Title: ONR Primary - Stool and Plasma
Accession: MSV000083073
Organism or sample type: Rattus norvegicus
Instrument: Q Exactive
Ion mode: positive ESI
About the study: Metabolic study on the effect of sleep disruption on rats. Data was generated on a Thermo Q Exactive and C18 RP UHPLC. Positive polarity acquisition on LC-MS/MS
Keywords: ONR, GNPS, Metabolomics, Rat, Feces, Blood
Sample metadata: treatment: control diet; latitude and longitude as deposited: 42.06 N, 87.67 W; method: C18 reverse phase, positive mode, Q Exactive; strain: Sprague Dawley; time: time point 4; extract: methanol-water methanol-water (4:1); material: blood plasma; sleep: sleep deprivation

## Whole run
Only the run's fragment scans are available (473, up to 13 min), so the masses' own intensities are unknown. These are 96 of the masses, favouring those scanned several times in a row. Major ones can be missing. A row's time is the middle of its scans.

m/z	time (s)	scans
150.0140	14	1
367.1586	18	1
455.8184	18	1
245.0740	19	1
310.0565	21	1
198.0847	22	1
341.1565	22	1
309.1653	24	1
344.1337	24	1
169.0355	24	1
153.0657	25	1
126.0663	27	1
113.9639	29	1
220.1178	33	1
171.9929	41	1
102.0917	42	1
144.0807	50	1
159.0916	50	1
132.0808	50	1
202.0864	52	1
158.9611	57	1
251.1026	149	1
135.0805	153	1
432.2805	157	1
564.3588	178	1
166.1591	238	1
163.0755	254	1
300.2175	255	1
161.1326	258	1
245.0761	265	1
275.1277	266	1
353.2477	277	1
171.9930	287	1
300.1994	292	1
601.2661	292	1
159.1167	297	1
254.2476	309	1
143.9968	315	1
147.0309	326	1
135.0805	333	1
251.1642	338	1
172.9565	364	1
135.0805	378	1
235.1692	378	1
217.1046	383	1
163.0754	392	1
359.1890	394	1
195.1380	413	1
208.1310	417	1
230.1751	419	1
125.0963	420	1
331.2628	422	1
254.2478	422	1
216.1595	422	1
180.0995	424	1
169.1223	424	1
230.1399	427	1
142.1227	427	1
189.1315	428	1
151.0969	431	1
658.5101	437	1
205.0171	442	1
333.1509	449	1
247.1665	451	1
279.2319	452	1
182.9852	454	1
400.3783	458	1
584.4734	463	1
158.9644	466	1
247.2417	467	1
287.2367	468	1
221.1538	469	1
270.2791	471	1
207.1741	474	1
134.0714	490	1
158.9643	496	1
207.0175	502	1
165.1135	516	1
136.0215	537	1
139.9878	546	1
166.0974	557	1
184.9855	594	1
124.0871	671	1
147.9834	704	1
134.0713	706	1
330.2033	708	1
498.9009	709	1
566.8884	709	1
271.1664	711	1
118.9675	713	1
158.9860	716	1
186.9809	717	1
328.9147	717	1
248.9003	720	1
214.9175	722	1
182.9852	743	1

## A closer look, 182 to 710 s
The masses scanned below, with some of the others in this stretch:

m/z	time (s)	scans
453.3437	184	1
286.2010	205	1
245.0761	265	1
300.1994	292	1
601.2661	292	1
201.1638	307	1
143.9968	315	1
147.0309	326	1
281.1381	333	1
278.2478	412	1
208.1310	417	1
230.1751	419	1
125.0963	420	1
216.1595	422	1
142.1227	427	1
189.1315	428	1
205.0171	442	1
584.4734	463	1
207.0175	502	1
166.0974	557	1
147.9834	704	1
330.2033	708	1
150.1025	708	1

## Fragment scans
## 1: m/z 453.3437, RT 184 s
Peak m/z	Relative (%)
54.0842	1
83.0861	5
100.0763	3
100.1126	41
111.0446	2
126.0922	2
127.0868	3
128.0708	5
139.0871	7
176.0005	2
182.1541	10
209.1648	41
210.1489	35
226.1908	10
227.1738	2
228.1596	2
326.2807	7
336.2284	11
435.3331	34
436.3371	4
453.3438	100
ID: Composition C24H45N4O4+; not identified further. Estimated probability 1.00. Class: Lactams.
Peaks:
453.3438: C24H45N4O4+ precursor
435.3331: C24H43N4O3+ (loss of H2O)
336.2284: C18H30N3O3+
326.2807: C18H36N3O2+
228.1596: C12H22NO3+
210.1489: C12H20NO2+
209.1648: C12H21N2O+
182.1541: C11H20NO+
139.0871: C7H11N2O+
128.0708: C6H10NO2+
127.0868: C6H11N2O+
126.0922: C7H12NO+
111.0446: C6H7O2+
100.1126: C6H14N+
100.0763: C5H10NO+
83.0861: C6H11+

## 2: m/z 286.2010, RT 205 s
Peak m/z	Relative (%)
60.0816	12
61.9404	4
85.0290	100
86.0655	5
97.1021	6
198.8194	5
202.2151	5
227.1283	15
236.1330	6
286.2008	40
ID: acylcarnitine; CAR 8:1; C15H27NO4; [M+H]+. Double-bond position and branching are not determined.
Peaks:
286.2008: C15H28NO4+ precursor
227.1283: C12H19O4+ (loss of C3H9N)
97.1021: C7H13+
85.0290: C4H5O2+
60.0816: C3H10N+

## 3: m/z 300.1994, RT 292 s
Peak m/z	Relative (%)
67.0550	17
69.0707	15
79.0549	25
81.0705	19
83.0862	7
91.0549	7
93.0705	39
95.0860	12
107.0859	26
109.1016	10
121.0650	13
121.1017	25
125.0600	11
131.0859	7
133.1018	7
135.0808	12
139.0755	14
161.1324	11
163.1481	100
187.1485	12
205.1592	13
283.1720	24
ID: Composition C16H30NO2S+; not identified further. Estimated probability 0.93.
Peaks:
205.1592: C14H21O+
187.1485: C14H19+
163.1481: C12H19+
161.1324: C12H17+
139.0755: C8H11O2+
135.0808: C9H11O+
133.1018: C10H13+
131.0859: C10H11+
125.0600: C7H9O2+
121.1017: C9H13+
121.0650: C8H9O+
109.1016: C8H13+
107.0859: C8H11+
95.0860: C7H11+
93.0705: C7H9+
91.0549: C7H7+
83.0862: C6H11+
81.0705: C6H9+
79.0549: C6H7+
69.0707: C5H9+
67.0550: C5H7+

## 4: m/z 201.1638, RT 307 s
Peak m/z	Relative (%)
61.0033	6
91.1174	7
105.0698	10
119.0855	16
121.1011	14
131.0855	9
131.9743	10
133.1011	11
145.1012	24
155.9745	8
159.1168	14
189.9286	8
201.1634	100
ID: Composition C15H21+; not identified further. Estimated probability 0.99.
Peaks:
201.1634: C15H21+ precursor
159.1168: C12H15+ (loss of C3H6)
145.1012: C11H13+ (loss of C4H8)
133.1011: C10H13+ (loss of C5H8)
131.0855: C10H11+ (loss of C5H10)
121.1011: C9H13+ (loss of C6H8)
119.0855: C9H11+ (loss of C6H10)
105.0698: C8H9+ (loss of C7H12)

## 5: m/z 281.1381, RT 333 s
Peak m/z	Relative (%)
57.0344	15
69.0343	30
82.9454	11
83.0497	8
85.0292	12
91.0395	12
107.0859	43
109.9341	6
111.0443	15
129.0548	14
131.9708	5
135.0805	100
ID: Composition C15H21O5+; not identified further. Estimated probability 1.00.
Candidates for C15H22O6 [M+H-H2O]+, with the chance of each:
Cc1ccc(C2OC(CO)C(O)C(C(O)CO)O2)cc1C, p=27%
Cc1ccc(C2OCC(O)C(C(O)C(O)CO)O2)cc1C, p=9%
Cc1ccc(C2OCC(O)C(C(O)C(O)CO)O2)c(C)c1, p=7%
something else, p=57%
Peaks:
135.0805: C9H11O+
129.0548: C6H9O3+
111.0443: C6H7O2+
107.0859: C8H11+
91.0395: C3H7O3+
85.0292: C4H5O2+
83.0497: C5H7O+
69.0343: C4H5O+
57.0344: C3H5O+

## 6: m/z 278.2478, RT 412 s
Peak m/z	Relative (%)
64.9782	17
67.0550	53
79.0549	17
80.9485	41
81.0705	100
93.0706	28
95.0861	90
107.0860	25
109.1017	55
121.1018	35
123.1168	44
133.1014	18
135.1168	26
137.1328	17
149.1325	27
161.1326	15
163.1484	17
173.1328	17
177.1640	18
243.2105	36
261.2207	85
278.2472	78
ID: Composition C18H32NO+; not identified further. Estimated probability 0.96.
Peaks:
278.2472: C18H32NO+ precursor
243.2105: C18H27+ (loss of H2O + NH3)
177.1640: C13H21+
163.1484: C12H19+
161.1326: C12H17+
149.1325: C11H17+
137.1328: C10H17+
135.1168: C10H15+
133.1014: C10H13+
123.1168: C9H15+
121.1018: C9H13+
109.1017: C8H13+
107.0860: C8H11+
95.0861: C7H11+
93.0706: C7H9+
81.0705: C6H9+
79.0549: C6H7+
67.0550: C5H7+

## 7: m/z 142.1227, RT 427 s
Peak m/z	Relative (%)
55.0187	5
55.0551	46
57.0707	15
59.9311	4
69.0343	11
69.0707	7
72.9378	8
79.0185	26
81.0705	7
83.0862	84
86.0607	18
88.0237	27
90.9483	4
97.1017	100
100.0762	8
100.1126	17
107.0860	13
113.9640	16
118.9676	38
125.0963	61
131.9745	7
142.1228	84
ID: Composition C8H16NO+; not identified further. Estimated probability 0.99.
Peaks:
142.1228: C8H16NO+ precursor
125.0963: C8H13O+ (loss of NH3)
107.0860: C8H11+ (loss of H2O + NH3)
100.1126: C6H14N+ (loss of C2H2O)
100.0762: C5H10NO+ (loss of C3H6)
97.1017: C7H13+ (loss of CH3NO)
86.0607: C4H8NO+ (loss of C4H8)
83.0862: C6H11+ (loss of C2H5NO)
81.0705: C6H9+ (loss of C2H7NO)
69.0707: C5H9+ (loss of C3H7NO)
69.0343: C4H5O+ (loss of C4H11N)
57.0707: C4H9+ (loss of C4H7NO)
55.0551: C4H7+ (loss of C4H9NO)
55.0187: C3H3O+ (loss of C5H13N)

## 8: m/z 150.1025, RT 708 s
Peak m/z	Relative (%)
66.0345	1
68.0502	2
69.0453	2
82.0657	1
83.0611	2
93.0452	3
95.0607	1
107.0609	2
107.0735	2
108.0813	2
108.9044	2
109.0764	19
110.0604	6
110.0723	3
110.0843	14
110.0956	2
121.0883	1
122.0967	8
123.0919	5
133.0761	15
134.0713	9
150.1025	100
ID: Composition C8H12N3+; not identified further. Estimated probability 1.00.
Peaks:
150.1025: C8H12N3+ precursor
134.0713: C7H8N3+ (loss of CH4)
133.0761: C8H9N2+ (loss of NH3)
123.0919: C7H11N2+ (loss of HCN)
110.0723: C5H8N3+ (loss of C3H4)
109.0764: C6H9N2+ (loss of C2H3N)
108.0813: C7H10N+ (loss of CH2N2)
107.0609: C6H7N2+ (loss of C2H5N)
95.0607: C5H7N2+ (loss of C3H5N)
93.0452: C5H5N2+ (loss of C3H7N)
83.0611: C4H7N2+ (loss of C4H5N)
82.0657: C5H8N+ (loss of C3H4N2)
69.0453: C3H5N2+ (loss of C5H7N)
68.0502: C4H6N+ (loss of C4H6N2)
66.0345: C4H4N+ (loss of C4H8N2)

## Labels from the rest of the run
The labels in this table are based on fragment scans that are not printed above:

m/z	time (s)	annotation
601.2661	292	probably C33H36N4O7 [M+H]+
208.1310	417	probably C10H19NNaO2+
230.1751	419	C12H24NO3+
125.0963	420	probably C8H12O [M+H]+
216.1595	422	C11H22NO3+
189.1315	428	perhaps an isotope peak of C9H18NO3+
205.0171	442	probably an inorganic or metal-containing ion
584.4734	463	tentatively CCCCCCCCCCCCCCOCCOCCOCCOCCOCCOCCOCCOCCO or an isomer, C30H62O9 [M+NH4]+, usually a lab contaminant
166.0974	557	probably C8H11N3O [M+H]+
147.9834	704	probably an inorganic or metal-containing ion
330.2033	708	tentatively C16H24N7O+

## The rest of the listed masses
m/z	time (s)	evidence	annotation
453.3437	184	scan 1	C24H45N4O4+
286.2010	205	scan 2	CAR 8:1, C15H27NO4 [M+H]+
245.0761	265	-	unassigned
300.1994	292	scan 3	C16H30NO2S+
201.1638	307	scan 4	C15H21+
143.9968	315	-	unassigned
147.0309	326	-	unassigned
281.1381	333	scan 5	C15H21O5+
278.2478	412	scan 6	C18H32NO+
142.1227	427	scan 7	C8H16NO+
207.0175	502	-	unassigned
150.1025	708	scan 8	C8H12N3+